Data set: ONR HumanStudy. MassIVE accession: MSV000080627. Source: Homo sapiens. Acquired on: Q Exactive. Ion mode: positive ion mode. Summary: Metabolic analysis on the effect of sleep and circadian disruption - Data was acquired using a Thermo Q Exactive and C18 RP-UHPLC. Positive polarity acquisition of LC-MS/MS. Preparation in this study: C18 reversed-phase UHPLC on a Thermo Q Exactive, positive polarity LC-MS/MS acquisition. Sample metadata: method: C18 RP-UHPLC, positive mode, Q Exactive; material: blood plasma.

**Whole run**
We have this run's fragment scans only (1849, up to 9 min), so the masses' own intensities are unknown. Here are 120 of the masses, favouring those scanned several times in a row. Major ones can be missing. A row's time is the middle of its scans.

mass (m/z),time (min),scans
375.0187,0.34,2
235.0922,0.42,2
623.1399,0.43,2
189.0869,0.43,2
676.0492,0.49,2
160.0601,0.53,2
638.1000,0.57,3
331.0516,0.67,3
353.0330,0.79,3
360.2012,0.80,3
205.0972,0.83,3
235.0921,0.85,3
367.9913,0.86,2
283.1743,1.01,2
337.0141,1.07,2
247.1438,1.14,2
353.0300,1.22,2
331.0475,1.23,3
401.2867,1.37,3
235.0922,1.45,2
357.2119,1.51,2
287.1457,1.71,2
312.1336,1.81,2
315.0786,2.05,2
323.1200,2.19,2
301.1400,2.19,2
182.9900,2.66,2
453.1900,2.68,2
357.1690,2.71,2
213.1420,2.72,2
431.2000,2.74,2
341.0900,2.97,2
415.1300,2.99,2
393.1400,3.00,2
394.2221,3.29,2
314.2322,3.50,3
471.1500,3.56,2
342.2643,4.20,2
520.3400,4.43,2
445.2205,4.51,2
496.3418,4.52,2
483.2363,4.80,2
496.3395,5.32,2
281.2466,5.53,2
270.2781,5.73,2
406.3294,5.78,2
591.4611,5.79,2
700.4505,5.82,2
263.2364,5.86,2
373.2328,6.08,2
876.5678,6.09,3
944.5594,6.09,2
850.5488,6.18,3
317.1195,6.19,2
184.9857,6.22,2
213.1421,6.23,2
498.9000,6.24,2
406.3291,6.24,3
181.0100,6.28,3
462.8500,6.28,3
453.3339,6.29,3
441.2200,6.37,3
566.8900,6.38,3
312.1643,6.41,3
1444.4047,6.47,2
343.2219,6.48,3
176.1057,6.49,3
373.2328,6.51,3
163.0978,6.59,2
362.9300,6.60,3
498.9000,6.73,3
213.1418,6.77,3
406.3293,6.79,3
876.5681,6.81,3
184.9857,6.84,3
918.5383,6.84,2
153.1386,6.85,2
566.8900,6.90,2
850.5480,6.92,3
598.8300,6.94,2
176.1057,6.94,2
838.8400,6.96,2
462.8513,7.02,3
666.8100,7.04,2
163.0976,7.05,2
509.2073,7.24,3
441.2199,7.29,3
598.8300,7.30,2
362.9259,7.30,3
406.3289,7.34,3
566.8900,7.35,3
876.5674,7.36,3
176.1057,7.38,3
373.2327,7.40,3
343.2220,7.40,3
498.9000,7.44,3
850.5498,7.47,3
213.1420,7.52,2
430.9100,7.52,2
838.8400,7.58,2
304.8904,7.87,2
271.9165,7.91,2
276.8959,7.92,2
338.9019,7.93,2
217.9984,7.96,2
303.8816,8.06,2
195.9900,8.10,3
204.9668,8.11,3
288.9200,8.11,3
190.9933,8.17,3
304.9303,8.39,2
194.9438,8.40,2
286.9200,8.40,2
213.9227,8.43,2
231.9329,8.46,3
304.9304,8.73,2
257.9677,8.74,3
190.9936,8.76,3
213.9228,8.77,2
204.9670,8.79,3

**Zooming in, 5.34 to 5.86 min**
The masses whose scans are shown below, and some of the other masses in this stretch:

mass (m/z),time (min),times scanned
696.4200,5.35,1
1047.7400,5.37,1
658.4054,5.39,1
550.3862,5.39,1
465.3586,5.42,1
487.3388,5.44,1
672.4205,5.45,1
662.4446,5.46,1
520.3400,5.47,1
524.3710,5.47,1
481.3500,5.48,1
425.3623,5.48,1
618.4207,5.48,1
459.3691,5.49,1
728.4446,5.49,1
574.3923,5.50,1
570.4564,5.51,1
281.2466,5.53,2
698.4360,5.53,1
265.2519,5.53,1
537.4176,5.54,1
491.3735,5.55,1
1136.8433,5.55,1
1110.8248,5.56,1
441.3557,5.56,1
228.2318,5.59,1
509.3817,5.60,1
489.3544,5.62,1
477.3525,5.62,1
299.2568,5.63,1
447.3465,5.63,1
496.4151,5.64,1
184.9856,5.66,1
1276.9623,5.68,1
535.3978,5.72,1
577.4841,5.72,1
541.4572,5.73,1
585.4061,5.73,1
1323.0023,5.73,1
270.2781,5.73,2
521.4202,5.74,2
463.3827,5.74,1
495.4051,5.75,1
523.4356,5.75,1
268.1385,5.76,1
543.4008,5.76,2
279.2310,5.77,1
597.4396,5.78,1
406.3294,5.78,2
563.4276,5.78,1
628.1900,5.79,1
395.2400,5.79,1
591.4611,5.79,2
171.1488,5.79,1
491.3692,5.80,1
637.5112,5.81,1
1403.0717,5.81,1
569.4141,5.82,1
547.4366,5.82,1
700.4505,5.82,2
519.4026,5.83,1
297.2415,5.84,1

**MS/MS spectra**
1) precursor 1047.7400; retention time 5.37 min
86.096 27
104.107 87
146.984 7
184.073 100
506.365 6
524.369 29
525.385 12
The ion is C52H109N2O14P2+.
Annotated peaks: 86.096 C5H12N+; 104.107 C5H14NO+; 146.984 C4H4O4P+; 184.073 C5H15NO4P+

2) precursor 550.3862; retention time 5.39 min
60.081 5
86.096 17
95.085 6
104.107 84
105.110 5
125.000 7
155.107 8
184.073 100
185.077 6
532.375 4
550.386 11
lysophosphatidylcholine; LPC 20:1; C28H56NO7P; [M+H]+.
Annotated peaks: 60.081 C3H10N+; 86.096 C5H12N+; 95.085 C7H11+; 104.107 C5H14NO+; 125.000 C2H6O4P+; 155.107 C9H15O2+; 184.073 C5H15NO4P+; 532.375 C28H55NO6P+ (loss of H2O); 550.386 C28H57NO7P+ precursor

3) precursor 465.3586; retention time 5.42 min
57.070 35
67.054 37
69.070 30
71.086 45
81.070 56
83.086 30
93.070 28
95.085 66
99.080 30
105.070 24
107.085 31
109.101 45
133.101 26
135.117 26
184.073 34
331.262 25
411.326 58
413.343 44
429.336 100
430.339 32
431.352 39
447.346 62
Level 4: C28H49O5+.
Annotated peaks: 57.070 C4H9+; 67.054 C5H7+; 69.070 C5H9+; 71.086 C5H11+; 81.070 C6H9+; 83.086 C6H11+; 93.070 C7H9+; 95.085 C7H11+; 99.080 C6H11O+; 105.070 C8H9+; 107.085 C8H11+; 109.101 C8H13+; 133.101 C10H13+; 135.117 C10H15+; 331.262 C22H35O2+; 411.326 C28H43O2+ (loss of 3 H2O); 429.336 C28H45O3+ (loss of 2 H2O); 447.346 C28H47O4+ (loss of H2O)

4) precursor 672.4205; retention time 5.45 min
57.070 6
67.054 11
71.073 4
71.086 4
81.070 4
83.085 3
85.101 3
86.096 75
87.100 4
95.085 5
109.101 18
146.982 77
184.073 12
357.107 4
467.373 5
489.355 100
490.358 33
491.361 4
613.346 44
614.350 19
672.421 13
Lipid PC 25:1;O (C33H64NO9P, [M+Na]+); chains and positions are not fixed.
Annotated peaks: 57.070 C4H9+; 67.054 C5H7+; 86.096 C5H12N+; 95.085 C7H11+; 109.101 C8H13+; 146.982 C2H5NaO4P+; 613.346 C30H55NaO9P+ (loss of C3H9N); 672.421 C33H64NNaO9P+ precursor

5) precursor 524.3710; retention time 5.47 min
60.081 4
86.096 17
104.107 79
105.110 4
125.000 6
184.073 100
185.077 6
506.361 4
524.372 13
Lipid: LPC 18:0 (C26H54NO7P, [M+H]+).
Annotated peaks: 60.081 C3H10N+; 86.096 C5H12N+; 104.107 C5H14NO+; 125.000 C2H6O4P+; 184.073 C5H15NO4P+; 524.372 C26H55NO7P+ precursor

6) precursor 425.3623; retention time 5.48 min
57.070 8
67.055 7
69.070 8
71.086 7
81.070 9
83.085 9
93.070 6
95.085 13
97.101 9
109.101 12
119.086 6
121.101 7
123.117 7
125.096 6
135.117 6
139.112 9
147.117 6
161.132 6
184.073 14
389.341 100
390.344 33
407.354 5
C26H49O4+; most likely C26H48O4 as [M+H]+. No structure assigned.
Annotated peaks: 57.070 C4H9+; 67.055 C5H7+; 69.070 C5H9+; 71.086 C5H11+; 81.070 C6H9+; 83.085 C6H11+; 93.070 C7H9+; 95.085 C7H11+; 97.101 C7H13+; 109.101 C8H13+; 119.086 C9H11+; 121.101 C9H13+; 123.117 C9H15+; 125.096 C8H13O+; 135.117 C10H15+; 139.112 C9H15O+; 147.117 C11H15+; 161.132 C12H17+; 389.341 C26H45O2+ (loss of 2 H2O); 407.354 C26H47O3+ (loss of H2O)

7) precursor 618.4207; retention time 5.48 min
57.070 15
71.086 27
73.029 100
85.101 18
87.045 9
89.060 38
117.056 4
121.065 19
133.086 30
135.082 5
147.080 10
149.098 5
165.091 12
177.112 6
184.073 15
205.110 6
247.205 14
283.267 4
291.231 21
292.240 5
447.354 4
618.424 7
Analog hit: Nonoxynol-9 | CCCCCCCCCc1ccc(OCCOCCOCCOCCOCCOCCOCCOCCOCCO)cc1 | [M+NH4]+ | delta -16.0313 | -CH4. Formula C32H56O10, [M+NH4]+. Treat the relationship as a lead only.
Annotated peaks: 57.070 C4H9+; 71.086 C5H11+; 73.029 C3H5O2+; 85.101 C6H13+; 87.045 C4H7O2+; 89.060 C4H9O2+; 117.056 C5H9O3+; 121.065 C8H9O+; 133.086 C6H13O3+; 147.080 C10H11O+; 165.091 C10H13O2+; 177.112 C8H17O4+; 247.205 C17H27O+; 291.231 C19H31O2+; 618.424 C32H60NO10+ precursor

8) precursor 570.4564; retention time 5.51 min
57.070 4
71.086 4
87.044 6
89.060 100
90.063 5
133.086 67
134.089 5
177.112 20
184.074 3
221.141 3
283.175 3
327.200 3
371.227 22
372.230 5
C29H64NO9+; most likely C29H60O9 as [M+NH4]+. No structure assigned.
Chance of each structure for C29H60O9 [M+NH4]+: CCCCCCCCCCCC(C)OCCOCCOCCOCCOCCOCCOCCOCCO: 0.26; CCCCCCCCCCCCCOCCOCCOCCOCCOCCOCCOCCOCCO: 0.14; CCCCCCCCCCC(CC)OCCOCCOCCOCCOCCOCCOCCOCCO (in silico): 0.04; CCCCCCC(CCCCCC)OCCOCCOCCOCCOCCOCCOCCOCCO (in silico): 0.03; something else: 0.53
Annotated peaks: 57.070 C4H9+; 71.086 C5H11+; 87.044 C4H7O2+; 89.060 C4H9O2+; 133.086 C6H13O3+; 177.112 C8H17O4+; 371.227 C16H35O9+

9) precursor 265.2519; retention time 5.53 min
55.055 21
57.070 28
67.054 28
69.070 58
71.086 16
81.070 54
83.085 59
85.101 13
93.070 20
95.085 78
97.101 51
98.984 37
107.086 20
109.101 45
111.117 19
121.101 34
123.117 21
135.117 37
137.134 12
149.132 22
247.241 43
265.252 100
The ion is C18H33O+.
Annotated peaks: 55.055 C4H7+; 57.070 C4H9+; 67.054 C5H7+; 69.070 C5H9+; 71.086 C5H11+; 81.070 C6H9+; 83.085 C6H11+; 85.101 C6H13+; 93.070 C7H9+; 95.085 C7H11+; 97.101 C7H13+; 107.086 C8H11+; 109.101 C8H13+; 111.117 C8H15+; 121.101 C9H13+; 123.117 C9H15+; 135.117 C10H15+; 149.132 C11H17+; 247.241 C18H31+ (loss of H2O); 265.252 C18H33O+ precursor

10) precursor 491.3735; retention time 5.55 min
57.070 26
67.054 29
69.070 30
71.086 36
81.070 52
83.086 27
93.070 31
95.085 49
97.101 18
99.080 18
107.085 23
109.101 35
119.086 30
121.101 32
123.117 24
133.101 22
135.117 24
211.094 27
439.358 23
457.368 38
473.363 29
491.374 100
Level 3: related to the [M+H-H2O]+ ion of Panaxatriol, CC1(C)CCCC(C)(C2CCC3(C)C2C(O)CC2C4(C)CCC(O)C(C)(C)C4C(O)CC23C)O1, with +O2 (+31.9898 Da). Ion formula C30H51O5+. The link is tentative.
Annotated peaks: 57.070 C4H9+; 67.054 C5H7+; 69.070 C5H9+; 81.070 C6H9+; 83.086 C6H11+; 93.070 C7H9+; 95.085 C7H11+; 99.080 C6H11O+; 107.085 C8H11+; 109.101 C8H13+; 119.086 C9H11+; 121.101 C9H13+; 123.117 C9H15+; 133.101 C10H13+; 135.117 C10H15+; 473.363 C30H49O4+ (loss of H2O); 491.374 C30H51O5+ precursor

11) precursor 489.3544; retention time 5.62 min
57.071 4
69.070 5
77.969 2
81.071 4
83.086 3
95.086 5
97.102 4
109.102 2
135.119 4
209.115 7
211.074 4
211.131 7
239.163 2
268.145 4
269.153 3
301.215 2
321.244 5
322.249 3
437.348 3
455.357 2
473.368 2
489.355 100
Ion formula probably C30H49O5+. This scan alone may not settle the call.
Annotated peaks: 57.071 C4H9+; 69.070 C5H9+; 81.071 C6H9+; 83.086 C6H11+; 95.086 C7H11+; 97.102 C7H13+; 109.102 C8H13+; 211.074 C14H11O2+; 239.163 C14H23O3+; 301.215 C20H29O2+; 321.244 C20H33O3+; 489.355 C30H49O5+ precursor

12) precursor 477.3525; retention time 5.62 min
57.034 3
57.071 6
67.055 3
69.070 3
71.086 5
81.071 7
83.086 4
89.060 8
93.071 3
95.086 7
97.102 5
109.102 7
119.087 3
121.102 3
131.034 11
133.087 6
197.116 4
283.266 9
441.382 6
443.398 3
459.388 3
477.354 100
Ion formula probably C27H50NaO5+. Another ion of the same compound would help confirm this.
Annotated peaks: 57.034 C3H5O+; 57.071 C4H9+; 67.055 C5H7+; 69.070 C5H9+; 71.086 C5H11+; 81.071 C6H9+; 83.086 C6H11+; 93.071 C7H9+; 95.086 C7H11+; 97.102 C7H13+; 109.102 C8H13+; 119.087 C9H11+; 121.102 C9H13+; 131.034 C5H7O4+; 197.116 C11H17O3+; 477.354 C27H50NaO5+ precursor

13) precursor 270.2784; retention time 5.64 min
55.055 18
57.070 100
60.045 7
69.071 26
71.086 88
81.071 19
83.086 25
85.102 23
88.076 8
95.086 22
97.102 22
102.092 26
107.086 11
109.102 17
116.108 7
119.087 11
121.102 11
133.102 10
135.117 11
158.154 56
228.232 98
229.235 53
Neutral losses: C3H6 to 228.232. Ranked ion formulas (unconfirmed): C17H36NO+ 0.74. Top candidate: [M+H]+ of C17H35NO. Assuming C17H36NO+: fragments: 228.232 C14H30NO+, 158.154 C9H20NO+, 135.117 C10H15+, 121.102 C9H13+, 116.108 C6H14NO+, 109.102 C8H13+, 107.086 C8H11+, 102.092 C5H12NO+, 97.102 C7H13+, 95.086 C7H11+, 88.076 C4H10NO+, 85.102 C6H13+, 83.086 C6H11+, 81.071 C6H9+, 71.086 C5H11+, 69.071 C5H9+, 60.045 C2H6NO+, 57.070 C4H9+, 55.055 C4H7+.

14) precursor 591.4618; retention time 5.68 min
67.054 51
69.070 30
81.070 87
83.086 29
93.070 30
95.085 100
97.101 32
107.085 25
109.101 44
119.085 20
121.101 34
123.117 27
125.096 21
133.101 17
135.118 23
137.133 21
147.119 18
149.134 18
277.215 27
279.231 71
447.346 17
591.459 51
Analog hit: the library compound | CC(=O)OC(C)(C)C1CCC(C)(C2CCC3(C)C2CCC2C4(C)CCC(O)C(C)(C)C4CCC23C)O1 | [M+H]+ | delta +88.0524 | +C4H8O2. Formula C36H62O6, [M+H]+. The scaffold is a hypothesis.
Annotated peaks: 67.054 C5H7+; 69.070 C5H9+; 81.070 C6H9+; 83.086 C6H11+; 93.070 C7H9+; 95.085 C7H11+; 97.101 C7H13+; 107.085 C8H11+; 109.101 C8H13+; 119.085 C9H11+; 121.101 C9H13+; 123.117 C9H15+; 133.101 C10H13+; 137.133 C10H17+; 277.215 C18H29O2+; 279.231 C18H31O2+; 591.459 C36H63O6+ precursor

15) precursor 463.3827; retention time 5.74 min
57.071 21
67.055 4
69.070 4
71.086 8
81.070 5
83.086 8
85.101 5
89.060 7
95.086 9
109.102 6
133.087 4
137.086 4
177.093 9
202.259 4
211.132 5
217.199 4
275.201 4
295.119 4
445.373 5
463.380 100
Neutral losses: H2O to 445.373. By mass alone: 109.102 C8H13+, 95.086 C7H11+, 89.060 C4H9O2+, 85.101 C6H13+, 83.086 C6H11+, 81.070 C6H9+, 71.086 C5H11+, 69.070 C5H9+, 67.055 C5H7+, 57.071 C4H9+.

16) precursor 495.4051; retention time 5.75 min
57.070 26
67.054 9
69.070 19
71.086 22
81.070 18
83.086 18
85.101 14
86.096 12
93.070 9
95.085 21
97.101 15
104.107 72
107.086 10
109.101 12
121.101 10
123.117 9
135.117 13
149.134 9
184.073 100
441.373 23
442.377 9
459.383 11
Neutral losses: 2 H2O to 459.383, 3 H2O to 441.373. By mass alone: 135.117 C10H15+, 123.117 C9H15+, 121.101 C9H13+, 109.101 C8H13+, 107.086 C8H11+, 104.107 C5H14NO+, 97.101 C7H13+, 95.085 C7H11+, 93.070 C7H9+, 86.096 C5H12N+, 85.101 C6H13+, 83.086 C6H11+, 81.070 C6H9+, 71.086 C5H11+, 69.070 C5H9+, 67.054 C5H7+, 57.070 C4H9+.

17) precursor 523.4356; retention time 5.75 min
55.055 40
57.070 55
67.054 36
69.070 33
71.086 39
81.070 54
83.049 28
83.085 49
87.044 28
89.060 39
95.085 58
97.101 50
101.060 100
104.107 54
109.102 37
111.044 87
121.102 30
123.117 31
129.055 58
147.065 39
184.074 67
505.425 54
Neutral losses: H2O to 505.425. By mass alone: 123.117 C9H15+, 121.102 C9H13+, 109.102 C8H13+, 104.107 C5H14NO+, 97.101 C7H13+, 95.085 C7H11+, 89.060 C4H9O2+, 87.044 C4H7O2+, 83.085 C6H11+, 81.070 C6H9+, 71.086 C5H11+, 69.070 C5H9+, 67.054 C5H7+, 57.070 C4H9+, 55.055 C4H7+.

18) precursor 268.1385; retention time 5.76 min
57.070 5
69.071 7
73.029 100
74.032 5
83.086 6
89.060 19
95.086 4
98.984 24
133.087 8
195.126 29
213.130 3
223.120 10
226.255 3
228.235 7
Ion formula probably C10H22NO7+.
Chance of each structure for C10H18O7 [M+NH4]+: 2-[2-[2-(2-formyloxyethoxy)ethoxy]ethoxy]ethyl formate, O=COCCOCCOCCOCCOC=O: 0.11; something else: 0.89
Annotated peaks: 57.070 C4H9+; 69.071 C5H9+; 73.029 C3H5O2+; 83.086 C6H11+; 89.060 C4H9O2+

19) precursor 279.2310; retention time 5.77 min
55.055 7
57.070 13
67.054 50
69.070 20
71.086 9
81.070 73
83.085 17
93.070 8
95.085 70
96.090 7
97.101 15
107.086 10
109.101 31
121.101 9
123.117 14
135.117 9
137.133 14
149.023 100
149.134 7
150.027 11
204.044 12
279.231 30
The ion is C18H31O2+. Class: Fatty Acyls.
Annotated peaks: 55.055 C4H7+; 57.070 C4H9+; 67.054 C5H7+; 69.070 C5H9+; 71.086 C5H11+; 81.070 C6H9+; 83.085 C6H11+; 93.070 C7H9+; 95.085 C7H11+; 97.101 C7H13+; 107.086 C8H11+; 109.101 C8H13+; 121.101 C9H13+; 123.117 C9H15+; 135.117 C10H15+; 137.133 C10H17+; 279.231 C18H31O2+ precursor

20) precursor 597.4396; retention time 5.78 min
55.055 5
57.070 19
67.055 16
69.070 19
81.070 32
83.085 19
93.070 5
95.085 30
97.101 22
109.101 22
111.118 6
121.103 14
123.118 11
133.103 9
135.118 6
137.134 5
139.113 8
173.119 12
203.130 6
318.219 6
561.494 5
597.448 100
By mass alone: 139.113 C9H15O+, 137.134 C10H17+, 135.118 C10H15+, 123.118 C9H15+, 111.118 C8H15+, 109.101 C8H13+, 97.101 C7H13+, 95.085 C7H11+, 93.070 C7H9+, 83.085 C6H11+, 81.070 C6H9+, 69.070 C5H9+, 67.055 C5H7+, 57.070 C4H9+, 55.055 C4H7+.

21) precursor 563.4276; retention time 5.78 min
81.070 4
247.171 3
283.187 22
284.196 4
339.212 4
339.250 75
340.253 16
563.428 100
Ion formula probably C32H60NaO6+.
Annotated peaks: 81.070 C6H9+; 247.171 C16H23O2+; 283.187 C14H28NaO4+; 339.212 C17H32NaO5+; 563.428 C32H60NaO6+ precursor

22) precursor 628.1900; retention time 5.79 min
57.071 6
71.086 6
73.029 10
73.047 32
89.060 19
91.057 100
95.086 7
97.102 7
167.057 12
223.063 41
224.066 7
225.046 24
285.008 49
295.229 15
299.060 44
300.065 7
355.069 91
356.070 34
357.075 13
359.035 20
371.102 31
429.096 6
Reads as siloxane background ion.

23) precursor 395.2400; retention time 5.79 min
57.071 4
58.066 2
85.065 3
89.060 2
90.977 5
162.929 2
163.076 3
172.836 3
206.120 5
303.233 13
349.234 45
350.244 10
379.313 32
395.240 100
Ion formula probably C20H36NaO6+.
Annotated peaks: 57.071 C4H9+; 85.065 C5H9O+; 89.060 C4H9O2+; 163.076 C10H11O2+; 303.233 C20H31O2+; 349.234 C19H34NaO4+ (loss of CH2O2); 395.240 C20H36NaO6+ precursor

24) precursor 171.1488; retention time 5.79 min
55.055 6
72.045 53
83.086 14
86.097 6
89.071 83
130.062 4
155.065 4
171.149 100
C9H19N2O+; most likely C9H18N2O as [M+H]+. No structure assigned.
Chance of each structure for C9H18N2O [M+H]+: 3-Cyclohexyl-1,1-dimethylurea, CN(C)C(=O)NC1CCCCC1: 0.28; something else: 0.72
Annotated peaks: 55.055 C4H7+; 72.045 C3H6NO+ (loss of C6H13N); 83.086 C6H11+ (loss of C3H8N2O); 86.097 C5H12N+ (loss of C4H7NO); 89.071 C3H9N2O+ (loss of C6H10); 171.149 C9H19N2O+ precursor

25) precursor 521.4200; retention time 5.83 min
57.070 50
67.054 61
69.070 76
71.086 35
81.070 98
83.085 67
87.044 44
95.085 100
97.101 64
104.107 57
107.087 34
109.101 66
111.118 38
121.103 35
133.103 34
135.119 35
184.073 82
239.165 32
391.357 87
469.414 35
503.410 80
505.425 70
Neutral losses: H2O to 503.410. By mass alone: 111.118 C8H15+, 109.101 C8H13+, 107.087 C8H11+, 104.107 C5H14NO+, 97.101 C7H13+, 95.085 C7H11+, 87.044 C4H7O2+, 83.085 C6H11+, 81.070 C6H9+, 71.086 C5H11+, 69.070 C5H9+, 67.054 C5H7+, 57.070 C4H9+.

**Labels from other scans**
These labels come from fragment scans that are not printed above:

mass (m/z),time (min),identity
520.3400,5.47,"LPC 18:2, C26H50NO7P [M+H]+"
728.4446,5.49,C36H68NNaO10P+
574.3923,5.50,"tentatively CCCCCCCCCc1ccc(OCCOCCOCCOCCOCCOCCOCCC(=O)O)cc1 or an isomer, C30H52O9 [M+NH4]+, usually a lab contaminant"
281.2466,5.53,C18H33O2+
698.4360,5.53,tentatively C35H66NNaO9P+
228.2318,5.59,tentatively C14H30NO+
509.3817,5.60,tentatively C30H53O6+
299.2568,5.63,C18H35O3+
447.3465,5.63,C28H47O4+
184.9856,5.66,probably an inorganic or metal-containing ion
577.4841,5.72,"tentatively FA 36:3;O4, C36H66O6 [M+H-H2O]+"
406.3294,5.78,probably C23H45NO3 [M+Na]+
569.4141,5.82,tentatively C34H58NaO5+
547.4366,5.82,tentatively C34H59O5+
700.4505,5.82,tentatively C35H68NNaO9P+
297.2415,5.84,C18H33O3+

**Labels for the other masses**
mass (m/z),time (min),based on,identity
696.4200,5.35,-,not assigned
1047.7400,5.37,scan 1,C52H109N2O14P2+
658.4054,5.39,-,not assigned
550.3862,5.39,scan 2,"LPC 20:1, C28H56NO7P [M+H]+"
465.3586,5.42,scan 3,C28H49O5+
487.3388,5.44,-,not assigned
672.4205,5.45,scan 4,"PC 25:1;O, C33H64NO9P [M+Na]+"
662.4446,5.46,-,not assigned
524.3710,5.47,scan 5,"LPC 18:0, C26H54NO7P [M+H]+"
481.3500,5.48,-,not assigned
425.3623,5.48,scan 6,probably C26H48O4 [M+H]+
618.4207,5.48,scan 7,probably C32H56O10 [M+NH4]+
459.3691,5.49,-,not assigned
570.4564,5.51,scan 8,probably C29H60O9 [M+NH4]+
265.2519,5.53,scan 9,C18H33O+
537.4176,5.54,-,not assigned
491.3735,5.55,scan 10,C30H51O5+
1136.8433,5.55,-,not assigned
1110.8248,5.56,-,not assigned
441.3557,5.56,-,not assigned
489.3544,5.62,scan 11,tentatively C30H49O5+
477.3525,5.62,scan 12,tentatively C27H50NaO5+
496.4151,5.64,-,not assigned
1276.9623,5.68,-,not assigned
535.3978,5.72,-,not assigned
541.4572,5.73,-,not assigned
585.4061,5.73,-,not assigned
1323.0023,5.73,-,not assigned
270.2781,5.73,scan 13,not assigned
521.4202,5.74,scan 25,not assigned
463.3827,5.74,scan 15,not assigned
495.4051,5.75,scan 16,not assigned
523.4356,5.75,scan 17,not assigned
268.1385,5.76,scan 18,tentatively C10H22NO7+
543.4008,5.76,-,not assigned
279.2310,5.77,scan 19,C18H31O2+
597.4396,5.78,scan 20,not assigned
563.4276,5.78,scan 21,tentatively C32H60NaO6+
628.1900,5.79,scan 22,probably a siloxane background ion
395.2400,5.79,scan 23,tentatively C20H36NaO6+
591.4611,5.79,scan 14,probably C36H62O6 [M+H]+
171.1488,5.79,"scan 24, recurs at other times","probably C9H18N2O [M+H]+ (perhaps background, or a peak's tail)"
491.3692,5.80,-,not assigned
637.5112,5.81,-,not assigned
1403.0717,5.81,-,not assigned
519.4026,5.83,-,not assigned